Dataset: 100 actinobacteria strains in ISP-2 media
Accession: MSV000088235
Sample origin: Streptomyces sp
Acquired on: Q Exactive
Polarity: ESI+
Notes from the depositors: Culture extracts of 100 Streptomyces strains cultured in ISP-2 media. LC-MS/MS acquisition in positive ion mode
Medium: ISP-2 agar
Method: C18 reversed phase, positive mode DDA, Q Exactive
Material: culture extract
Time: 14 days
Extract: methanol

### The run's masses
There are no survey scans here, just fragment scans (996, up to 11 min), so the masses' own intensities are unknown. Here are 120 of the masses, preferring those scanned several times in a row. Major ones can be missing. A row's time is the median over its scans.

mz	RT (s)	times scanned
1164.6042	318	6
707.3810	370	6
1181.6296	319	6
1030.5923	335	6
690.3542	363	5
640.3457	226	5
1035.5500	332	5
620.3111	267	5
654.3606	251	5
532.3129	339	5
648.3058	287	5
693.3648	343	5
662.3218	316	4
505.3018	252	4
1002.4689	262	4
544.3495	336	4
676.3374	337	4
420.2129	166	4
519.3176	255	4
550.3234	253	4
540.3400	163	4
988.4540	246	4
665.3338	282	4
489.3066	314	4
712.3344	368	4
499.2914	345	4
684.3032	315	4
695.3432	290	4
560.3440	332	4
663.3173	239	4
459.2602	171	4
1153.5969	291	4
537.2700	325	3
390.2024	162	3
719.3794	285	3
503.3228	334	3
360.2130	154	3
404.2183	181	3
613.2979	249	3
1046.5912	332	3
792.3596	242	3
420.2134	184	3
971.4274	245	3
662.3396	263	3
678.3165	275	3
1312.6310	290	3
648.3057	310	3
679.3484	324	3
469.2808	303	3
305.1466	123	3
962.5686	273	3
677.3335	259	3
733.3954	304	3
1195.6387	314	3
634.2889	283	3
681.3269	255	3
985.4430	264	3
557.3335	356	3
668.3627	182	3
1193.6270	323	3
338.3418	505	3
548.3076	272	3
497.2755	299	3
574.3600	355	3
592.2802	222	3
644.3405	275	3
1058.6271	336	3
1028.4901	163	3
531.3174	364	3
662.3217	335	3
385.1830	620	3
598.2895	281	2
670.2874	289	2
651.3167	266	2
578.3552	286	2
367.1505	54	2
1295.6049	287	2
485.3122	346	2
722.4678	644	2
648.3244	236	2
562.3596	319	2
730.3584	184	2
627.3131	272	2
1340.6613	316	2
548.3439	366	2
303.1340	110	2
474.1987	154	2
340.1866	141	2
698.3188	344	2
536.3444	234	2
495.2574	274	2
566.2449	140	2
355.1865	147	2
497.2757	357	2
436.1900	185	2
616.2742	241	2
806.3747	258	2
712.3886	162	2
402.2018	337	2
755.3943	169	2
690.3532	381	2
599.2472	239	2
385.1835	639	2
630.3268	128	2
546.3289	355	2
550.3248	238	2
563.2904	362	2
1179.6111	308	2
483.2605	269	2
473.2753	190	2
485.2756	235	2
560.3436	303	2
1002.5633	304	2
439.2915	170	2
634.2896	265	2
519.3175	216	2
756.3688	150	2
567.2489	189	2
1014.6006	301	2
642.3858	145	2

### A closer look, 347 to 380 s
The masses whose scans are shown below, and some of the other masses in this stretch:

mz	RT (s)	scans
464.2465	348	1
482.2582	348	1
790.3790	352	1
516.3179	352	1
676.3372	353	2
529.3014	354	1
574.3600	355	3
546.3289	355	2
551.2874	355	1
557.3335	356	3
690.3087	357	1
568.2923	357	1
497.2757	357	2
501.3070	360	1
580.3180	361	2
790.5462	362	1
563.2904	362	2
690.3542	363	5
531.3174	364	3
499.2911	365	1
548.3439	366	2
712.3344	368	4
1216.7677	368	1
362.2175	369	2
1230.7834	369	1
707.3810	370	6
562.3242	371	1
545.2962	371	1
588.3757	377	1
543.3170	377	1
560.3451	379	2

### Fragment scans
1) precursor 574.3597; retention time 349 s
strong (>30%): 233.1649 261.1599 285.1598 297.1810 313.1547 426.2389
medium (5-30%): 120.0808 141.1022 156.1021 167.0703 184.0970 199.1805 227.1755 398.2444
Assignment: Likely formula C30H44N4O6 ([M+NH4]+, ion C30H48N5O6+). Confidence 0.78.
Annotated peaks: 426.2389: C24H32N3O4+ | 398.2444: C23H32N3O3+ | 313.1547: C18H21N2O3+ | 297.1810: C15H25N2O4+ | 285.1598: C17H21N2O2+ | 261.1599: C15H21N2O2+ | 233.1649: C14H21N2O+ | 227.1755: C12H23N2O2+ | 199.1805: C11H23N2O+ | 184.0970: C9H14NO3+ | 167.0703: C9H11O3+ | 156.1021: C8H14NO2+ | 141.1022: C7H13N2O+

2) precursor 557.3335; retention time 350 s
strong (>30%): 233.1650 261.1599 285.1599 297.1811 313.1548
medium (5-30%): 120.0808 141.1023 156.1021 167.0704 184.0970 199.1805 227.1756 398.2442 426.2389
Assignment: Elutes with scan 1, and together they fit one molecule, C30H44N4O6, as [M+NH4]+ there and [M+H]+ here. So this ion is probably C30H45N4O6+.
Annotated peaks: 426.2389: C24H32N3O4+ | 398.2442: C23H32N3O3+ | 313.1548: C18H21N2O3+ | 297.1811: C15H25N2O4+ | 285.1599: C17H21N2O2+ | 261.1599: C15H21N2O2+ | 233.1650: C14H21N2O+ | 227.1756: C12H23N2O2+ | 199.1805: C11H23N2O+ | 184.0970: C9H14NO3+ | 167.0704: C9H11O3+ | 156.1021: C8H14NO2+ | 141.1023: C7H13N2O+

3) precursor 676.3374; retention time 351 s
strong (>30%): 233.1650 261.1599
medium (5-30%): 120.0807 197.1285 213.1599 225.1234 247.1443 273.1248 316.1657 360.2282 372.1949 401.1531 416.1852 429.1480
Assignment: Unassigned.

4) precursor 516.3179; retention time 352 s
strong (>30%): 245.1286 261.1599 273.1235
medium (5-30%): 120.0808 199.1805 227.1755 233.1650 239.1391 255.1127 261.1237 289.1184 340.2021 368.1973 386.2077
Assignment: Likely formula C27H38N4O5 ([M+NH4]+, ion C27H42N5O5+). Confidence 0.97. Class: Carboxylic acids and derivatives.
Annotated peaks: 386.2077: C21H28N3O4+ | 368.1973: C21H26N3O3+ | 340.2021: C20H26N3O2+ | 289.1184: C15H17N2O4+ | 273.1235: C15H17N2O3+ | 261.1599: C15H21N2O2+ | 261.1237: C14H17N2O3+ | 255.1127: C15H15N2O2+ | 245.1286: C14H17N2O2+ | 239.1391: C12H19N2O3+ | 233.1650: C14H21N2O+ | 227.1755: C12H23N2O2+ | 199.1805: C11H23N2O+

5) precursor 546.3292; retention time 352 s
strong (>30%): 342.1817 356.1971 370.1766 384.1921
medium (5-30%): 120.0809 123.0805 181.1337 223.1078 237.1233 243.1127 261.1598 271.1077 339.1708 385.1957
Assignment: Tentative composition C28H44N5O6+. Confidence 0.75.
Annotated peaks: 384.1921: C21H26N3O4+ | 370.1766: C20H24N3O4+ | 356.1971: C20H26N3O3+ | 342.1817: C19H24N3O3+ | 339.1708: C20H23N2O3+ | 271.1077: C15H15N2O3+ | 261.1598: C15H21N2O2+ | 243.1127: C14H15N2O2+ | 237.1233: C12H17N2O3+ | 223.1078: C11H15N2O3+ | 181.1337: C10H17N2O+ | 123.0805: C8H11O+

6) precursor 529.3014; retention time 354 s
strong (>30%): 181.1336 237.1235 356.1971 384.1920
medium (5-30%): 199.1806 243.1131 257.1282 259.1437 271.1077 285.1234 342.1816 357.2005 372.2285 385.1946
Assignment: Likely formula C28H40N4O6 ([M+H]+, ion C28H41N4O6+). Confidence 0.84.
Annotated peaks: 384.1920: C21H26N3O4+ | 372.2285: C21H30N3O3+ | 356.1971: C20H26N3O3+ | 342.1816: C19H24N3O3+ | 285.1234: C16H17N2O3+ | 271.1077: C15H15N2O3+ | 259.1437: C15H19N2O2+ | 257.1282: C15H17N2O2+ | 243.1131: C14H15N2O2+ | 237.1235: C12H17N2O3+ | 199.1806: C11H23N2O+ | 181.1336: C10H17N2O+

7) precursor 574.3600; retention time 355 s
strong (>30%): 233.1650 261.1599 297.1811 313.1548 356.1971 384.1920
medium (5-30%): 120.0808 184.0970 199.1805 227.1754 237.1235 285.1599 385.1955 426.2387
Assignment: Likely formula C30H44N4O6 ([M+NH4]+, ion C30H48N5O6+). Confidence 0.82.
Annotated peaks: 426.2387: C24H32N3O4+ | 384.1920: C21H26N3O4+ | 356.1971: C20H26N3O3+ | 313.1548: C18H21N2O3+ | 297.1811: C15H25N2O4+ | 285.1599: C17H21N2O2+ | 261.1599: C15H21N2O2+ | 237.1235: C12H17N2O3+ | 233.1650: C14H21N2O+ | 227.1754: C12H23N2O2+ | 199.1805: C11H23N2O+ | 184.0970: C9H14NO3+

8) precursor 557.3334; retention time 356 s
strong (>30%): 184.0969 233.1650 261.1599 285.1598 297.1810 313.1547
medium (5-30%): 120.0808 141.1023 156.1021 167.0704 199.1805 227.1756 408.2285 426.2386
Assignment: Comes out with scan 1, and the two masses fit one molecule, C30H44N4O6, as [M+NH4]+ there and [M+H]+ here. The ion is then C30H45N4O6+.
Annotated peaks: 426.2386: C24H32N3O4+ | 408.2285: C24H30N3O3+ | 313.1547: C18H21N2O3+ | 297.1810: C15H25N2O4+ | 285.1598: C17H21N2O2+ | 261.1599: C15H21N2O2+ | 233.1650: C14H21N2O+ | 227.1756: C12H23N2O2+ | 199.1805: C11H23N2O+ | 184.0969: C9H14NO3+ | 167.0704: C9H11O3+ | 156.1021: C8H14NO2+ | 141.1023: C7H13N2O+

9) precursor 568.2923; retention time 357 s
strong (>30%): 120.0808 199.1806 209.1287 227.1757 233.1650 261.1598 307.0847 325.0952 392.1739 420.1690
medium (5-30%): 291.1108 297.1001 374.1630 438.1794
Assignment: Unassigned.

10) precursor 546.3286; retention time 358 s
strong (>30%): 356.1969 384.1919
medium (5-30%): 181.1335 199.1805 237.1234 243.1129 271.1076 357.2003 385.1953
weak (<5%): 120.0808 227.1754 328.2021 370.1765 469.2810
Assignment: Comes out with scan 6, and the two masses fit one molecule, C28H40N4O6, as [M+H]+ there and [M+NH4]+ here. That would make the ion C28H44N5O6+.
Annotated peaks: 384.1919: C21H26N3O4+ | 356.1969: C20H26N3O3+ | 271.1076: C15H15N2O3+ | 243.1129: C14H15N2O2+ | 237.1234: C12H17N2O3+ | 199.1805: C11H23N2O+ | 181.1335: C10H17N2O+

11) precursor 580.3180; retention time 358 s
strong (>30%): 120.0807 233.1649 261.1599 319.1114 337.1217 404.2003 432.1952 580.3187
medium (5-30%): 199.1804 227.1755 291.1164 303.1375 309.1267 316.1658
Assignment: Ranked ion formulas (unconfirmed): C36H42N3O4+ 0.11.

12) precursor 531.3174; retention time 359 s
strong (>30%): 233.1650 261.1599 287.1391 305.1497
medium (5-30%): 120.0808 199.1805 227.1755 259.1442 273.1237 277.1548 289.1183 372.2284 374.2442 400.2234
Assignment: Likely formula C28H42N4O6 ([M+H]+, ion C28H43N4O6+). Confidence 0.93.
Annotated peaks: 400.2234: C22H30N3O4+ | 374.2442: C21H32N3O3+ | 372.2284: C21H30N3O3+ | 305.1497: C16H21N2O4+ | 289.1183: C15H17N2O4+ | 287.1391: C16H19N2O3+ | 277.1548: C15H21N2O3+ | 273.1237: C15H17N2O3+ | 261.1599: C15H21N2O2+ | 259.1442: C15H19N2O2+ | 233.1650: C14H21N2O+ | 227.1755: C12H23N2O2+ | 199.1805: C11H23N2O+

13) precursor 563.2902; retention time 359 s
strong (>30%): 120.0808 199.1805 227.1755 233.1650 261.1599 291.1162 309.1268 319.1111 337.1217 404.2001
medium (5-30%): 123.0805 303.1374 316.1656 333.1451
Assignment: Likely formula C28H42N4O6S ([M+H]+, ion C28H43N4O6S+). Confidence 0.96.
Annotated peaks: 404.2001: C21H30N3O3S+ | 337.1217: C16H21N2O4S+ | 333.1451: C17H21N2O5+ | 319.1111: C16H19N2O3S+ | 316.1656: C17H22N3O3+ | 261.1599: C15H21N2O2+ | 233.1650: C14H21N2O+ | 227.1755: C12H23N2O2+ | 199.1805: C11H23N2O+ | 123.0805: C8H11O+

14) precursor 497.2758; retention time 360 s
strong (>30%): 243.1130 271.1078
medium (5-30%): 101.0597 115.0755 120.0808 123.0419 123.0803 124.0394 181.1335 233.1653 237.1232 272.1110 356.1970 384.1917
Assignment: Tentative composition C27H37N4O5+. Confidence 0.72.
Annotated peaks: 384.1917: C21H26N3O4+ | 356.1970: C20H26N3O3+ | 271.1078: C15H15N2O3+ | 243.1130: C14H15N2O2+ | 237.1232: C12H17N2O3+ | 233.1653: C14H21N2O+ | 181.1335: C10H17N2O+ | 124.0394: C6H6NO2+ | 123.0803: C8H11O+ | 115.0755: C6H11O2+ | 101.0597: C5H9O2+

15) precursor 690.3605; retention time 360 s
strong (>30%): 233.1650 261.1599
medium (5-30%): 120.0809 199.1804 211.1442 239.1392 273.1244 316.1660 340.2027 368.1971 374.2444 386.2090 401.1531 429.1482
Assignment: Unassigned.

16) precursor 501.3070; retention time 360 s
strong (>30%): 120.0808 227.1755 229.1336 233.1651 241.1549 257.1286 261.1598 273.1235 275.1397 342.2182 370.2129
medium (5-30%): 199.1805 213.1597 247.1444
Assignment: Likely formula C27H40N4O5 ([M+H]+, ion C27H41N4O5+). Confidence 0.78.
Annotated peaks: 370.2129: C21H28N3O3+ | 342.2182: C20H28N3O2+ | 275.1397: C15H19N2O3+ | 273.1235: C15H17N2O3+ | 261.1598: C15H21N2O2+ | 257.1286: C15H17N2O2+ | 247.1444: C14H19N2O2+ | 241.1549: C12H21N2O3+ | 233.1651: C14H21N2O+ | 229.1336: C14H17N2O+ | 227.1755: C12H23N2O2+ | 213.1597: C11H21N2O2+ | 199.1805: C11H23N2O+

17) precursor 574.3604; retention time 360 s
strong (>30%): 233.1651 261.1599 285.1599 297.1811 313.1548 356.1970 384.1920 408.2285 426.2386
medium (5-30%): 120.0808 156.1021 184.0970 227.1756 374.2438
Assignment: Likely formula C30H44N4O6 ([M+NH4]+, ion C30H48N5O6+). Confidence 0.81.
Annotated peaks: 426.2386: C24H32N3O4+ | 408.2285: C26H32O4+• | 384.1920: C21H26N3O4+ | 374.2438: C21H32N3O3+ | 356.1970: C20H26N3O3+ | 313.1548: C18H21N2O3+ | 297.1811: C15H25N2O4+ | 285.1599: C17H21N2O2+ | 261.1599: C15H21N2O2+ | 233.1651: C14H21N2O+ | 227.1756: C12H23N2O2+ | 184.0970: C9H14NO3+ | 156.1021: C8H14NO2+

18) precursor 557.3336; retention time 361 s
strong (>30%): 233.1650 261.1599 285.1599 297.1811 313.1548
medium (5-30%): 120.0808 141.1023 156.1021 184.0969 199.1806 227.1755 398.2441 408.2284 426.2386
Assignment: Comes out with scan 1, and the two masses fit one molecule, C30H44N4O6, as [M+NH4]+ there and [M+H]+ here. That would make the ion C30H45N4O6+.
Annotated peaks: 426.2386: C24H32N3O4+ | 408.2284: C24H30N3O3+ | 398.2441: C23H32N3O3+ | 313.1548: C18H21N2O3+ | 297.1811: C15H25N2O4+ | 285.1599: C17H21N2O2+ | 261.1599: C15H21N2O2+ | 233.1650: C14H21N2O+ | 227.1755: C12H23N2O2+ | 199.1806: C11H23N2O+ | 184.0969: C9H14NO3+ | 156.1021: C8H14NO2+ | 141.1023: C7H13N2O+

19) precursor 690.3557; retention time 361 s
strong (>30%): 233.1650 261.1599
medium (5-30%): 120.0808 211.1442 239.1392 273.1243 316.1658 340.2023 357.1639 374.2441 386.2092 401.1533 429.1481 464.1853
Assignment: Unassigned.

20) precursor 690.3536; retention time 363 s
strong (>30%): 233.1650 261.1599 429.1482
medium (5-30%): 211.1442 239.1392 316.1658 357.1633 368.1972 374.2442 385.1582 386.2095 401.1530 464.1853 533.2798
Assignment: No confident match or formula.

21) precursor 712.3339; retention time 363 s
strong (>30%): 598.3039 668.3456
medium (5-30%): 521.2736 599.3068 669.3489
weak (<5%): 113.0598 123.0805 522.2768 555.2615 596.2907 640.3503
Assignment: Ranked ion formulas (unconfirmed): C38H50NO12+ 0.23. Neutral losses: CO2 to 668.3456.

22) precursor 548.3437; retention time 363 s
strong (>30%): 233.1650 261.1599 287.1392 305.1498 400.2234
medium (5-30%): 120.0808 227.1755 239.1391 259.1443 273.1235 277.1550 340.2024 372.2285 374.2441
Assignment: Elutes with scan 12, and the two masses fit one molecule, C28H42N4O6, as [M+H]+ there and [M+NH4]+ here. So this ion is probably C28H46N5O6+.
Annotated peaks: 400.2234: C22H30N3O4+ | 374.2441: C21H32N3O3+ | 372.2285: C21H30N3O3+ | 340.2024: C20H26N3O2+ | 305.1498: C16H21N2O4+ | 287.1392: C16H19N2O3+ | 277.1550: C15H21N2O3+ | 273.1235: C15H17N2O3+ | 261.1599: C15H21N2O2+ | 259.1443: C15H19N2O2+ | 239.1391: C12H19N2O3+ | 233.1650: C14H21N2O+ | 227.1755: C12H23N2O2+

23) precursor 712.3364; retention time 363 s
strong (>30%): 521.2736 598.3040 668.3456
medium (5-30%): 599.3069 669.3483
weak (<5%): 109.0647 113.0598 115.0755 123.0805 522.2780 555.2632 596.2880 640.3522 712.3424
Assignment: Ranked ion formulas (unconfirmed): C31H54NO17+ 0.48. Neutral losses: CO2 to 668.3456.

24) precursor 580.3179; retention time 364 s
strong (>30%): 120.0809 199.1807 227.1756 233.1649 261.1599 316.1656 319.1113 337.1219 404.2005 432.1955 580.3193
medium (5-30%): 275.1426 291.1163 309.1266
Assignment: Comes out with scan 13, and together they fit one molecule, C28H42N4O6S, as [M+H]+ there and [M+NH4]+ here. Without that clue: Unassigned.

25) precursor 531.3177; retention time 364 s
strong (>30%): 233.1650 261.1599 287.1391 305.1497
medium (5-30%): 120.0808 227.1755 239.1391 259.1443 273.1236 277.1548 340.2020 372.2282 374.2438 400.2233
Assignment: Likely formula C28H42N4O6 ([M+H]+, ion C28H43N4O6+). Confidence 0.93.
Annotated peaks: 400.2233: C22H30N3O4+ | 374.2438: C21H32N3O3+ | 372.2282: C21H30N3O3+ | 340.2020: C20H26N3O2+ | 305.1497: C16H21N2O4+ | 287.1391: C16H19N2O3+ | 277.1548: C15H21N2O3+ | 273.1236: C15H17N2O3+ | 261.1599: C15H21N2O2+ | 259.1443: C15H19N2O2+ | 239.1391: C12H19N2O3+ | 233.1650: C14H21N2O+ | 227.1755: C12H23N2O2+

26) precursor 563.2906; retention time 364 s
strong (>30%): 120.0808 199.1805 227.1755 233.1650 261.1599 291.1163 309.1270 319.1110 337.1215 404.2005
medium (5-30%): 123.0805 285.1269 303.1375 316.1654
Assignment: Likely formula C28H42N4O6S ([M+H]+, ion C28H43N4O6S+). Confidence 0.96.
Annotated peaks: 404.2005: C21H30N3O3S+ | 337.1215: C16H21N2O4S+ | 319.1110: C16H19N2O3S+ | 316.1654: C17H22N3O3+ | 261.1599: C15H21N2O2+ | 233.1650: C14H21N2O+ | 227.1755: C12H23N2O2+ | 199.1805: C11H23N2O+ | 123.0805: C8H11O+

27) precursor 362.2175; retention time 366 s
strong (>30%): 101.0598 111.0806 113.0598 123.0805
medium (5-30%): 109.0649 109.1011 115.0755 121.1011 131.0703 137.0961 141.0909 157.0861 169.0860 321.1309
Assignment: Likely formula C17H28O7 ([M+NH4]+, ion C17H32NO7+). Confidence 0.75.
Annotated peaks: 169.0860: C9H13O3+ | 157.0861: C8H13O3+ | 141.0909: C8H13O2+ | 137.0961: C9H13O+ | 131.0703: C6H11O3+ | 123.0805: C8H11O+ | 121.1011: C9H13+ | 115.0755: C6H11O2+ | 113.0598: C6H9O2+ | 111.0806: C7H11O+ | 109.1011: C8H13+ | 109.0649: C7H9O+ | 101.0598: C5H9O2+

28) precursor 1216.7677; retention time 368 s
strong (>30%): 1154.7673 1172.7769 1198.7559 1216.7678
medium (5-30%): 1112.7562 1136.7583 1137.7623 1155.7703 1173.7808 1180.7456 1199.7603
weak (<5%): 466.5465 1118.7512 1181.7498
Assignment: Likely formula C62H109N3O20 ([M+H]+, ion C62H110N3O20+). Confidence 0.94.
Annotated peaks: 1216.7678: precursor | 1198.7559: C62H108N3O19+ loss of H2O | 1180.7456: C62H106N3O18+ loss of 2 H2O | 1172.7769: C61H110N3O18+ loss of CO2 | 1154.7673: C61H108N3O17+ loss of CH2O3 | 1136.7583: C61H106N3O16+ loss of CH4O4 | 1112.7562: C59H106N3O16+
Chance of each structure for C62H109N3O20 [M+H]+: Malolactomycin C, CNC(=N)NCCCCCC=C(C)CC(C)C1OC(=O)C(C)C(O)C(C)=CCC(O)C(C)C(O)CC(O)C(C)C(O)CCC(C)C(O)CC2(O)OC(CC(OC(=O)CC(=O)O)CC(O)CC(O)CC(O)C(C)C(O)C=CC=CC1C)CC(O)C2O: 0.46 | CNC(=N)NCCCCCC=C(C)CC(C)C1OC(=O)C(C)C(O)C(C)=CCC(O)C(C)C(O)CC(O)C(C)C(O)CCC(C)C(O)CC2(O)OC(CC(O)CC(OC(=O)CC(=O)O)CC(O)CC(O)C(C)C(O)C=CC=CC1C)CC(O)C2O (in silico): 0.04 | not listed: 0.50

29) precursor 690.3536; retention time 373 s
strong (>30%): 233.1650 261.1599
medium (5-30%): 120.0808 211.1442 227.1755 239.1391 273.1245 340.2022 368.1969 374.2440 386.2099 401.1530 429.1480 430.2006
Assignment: No confident match or formula.

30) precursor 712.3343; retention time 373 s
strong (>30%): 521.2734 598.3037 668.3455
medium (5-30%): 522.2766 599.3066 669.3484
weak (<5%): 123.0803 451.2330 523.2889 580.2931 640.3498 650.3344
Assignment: Ranked ion formulas (unconfirmed): C38H50NO12+ 0.15. Neutral losses: CO2 to 668.3455.

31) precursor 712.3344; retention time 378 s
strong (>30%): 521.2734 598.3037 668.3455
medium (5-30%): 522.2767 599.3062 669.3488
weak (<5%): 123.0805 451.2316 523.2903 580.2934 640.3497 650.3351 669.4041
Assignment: Ranked ion formulas (unconfirmed): C38H50NO12+ 0.15. Neutral losses: CO2 to 668.3455.

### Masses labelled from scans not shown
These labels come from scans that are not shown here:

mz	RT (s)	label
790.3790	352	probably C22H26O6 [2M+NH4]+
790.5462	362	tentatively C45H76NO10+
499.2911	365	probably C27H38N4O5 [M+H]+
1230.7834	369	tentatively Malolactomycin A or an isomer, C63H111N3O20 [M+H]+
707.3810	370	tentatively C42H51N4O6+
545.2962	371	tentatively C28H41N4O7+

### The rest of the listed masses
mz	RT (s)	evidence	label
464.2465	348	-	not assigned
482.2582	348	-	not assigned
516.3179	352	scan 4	probably C27H38N4O5 [M+NH4]+
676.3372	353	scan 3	not assigned
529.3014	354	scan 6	probably C28H40N4O6 [M+H]+
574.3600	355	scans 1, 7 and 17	probably C30H44N4O6 [M+NH4]+
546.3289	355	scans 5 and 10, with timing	probably [M+NH4]+ of the molecule that gives 529.3014 (C28H40N4O6)
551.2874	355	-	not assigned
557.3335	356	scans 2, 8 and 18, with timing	probably [M+H]+ of the molecule that gives 574.3600 (C30H44N4O6)
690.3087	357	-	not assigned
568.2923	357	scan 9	not assigned
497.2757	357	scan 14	tentatively C27H37N4O5+
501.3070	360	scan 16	probably C27H40N4O5 [M+H]+
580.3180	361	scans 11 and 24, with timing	probably [M+NH4]+ of the molecule that gives 563.2904 (C28H42N4O6S)
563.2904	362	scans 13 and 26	probably C28H42N4O6S [M+H]+
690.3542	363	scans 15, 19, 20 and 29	not assigned
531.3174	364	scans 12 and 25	probably C28H42N4O6 [M+H]+
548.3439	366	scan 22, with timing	probably [M+NH4]+ of the molecule that gives 531.3174 (C28H42N4O6)
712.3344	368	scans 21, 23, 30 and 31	not assigned
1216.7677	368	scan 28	probably C62H109N3O20 [M+H]+
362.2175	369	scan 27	probably C17H28O7 [M+NH4]+
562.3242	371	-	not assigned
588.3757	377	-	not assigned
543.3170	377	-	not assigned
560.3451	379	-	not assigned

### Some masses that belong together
- At 354 s, 2 masses probably come from one molecule, C28H40N4O6: 529.3014 [M+H]+ and 546.3289 [M+NH4]+.
- At 355 s, 2 masses probably come from one molecule, C30H44N4O6: 574.3600 [M+NH4]+ and 557.3335 [M+H]+.
- At 362 s, 2 masses probably come from one molecule, C28H42N4O6S: 563.2904 [M+H]+ and 580.3180 [M+NH4]+.
- At 364 s, 2 masses probably come from one molecule, C28H42N4O6: 531.3174 [M+H]+ and 548.3439 [M+NH4]+.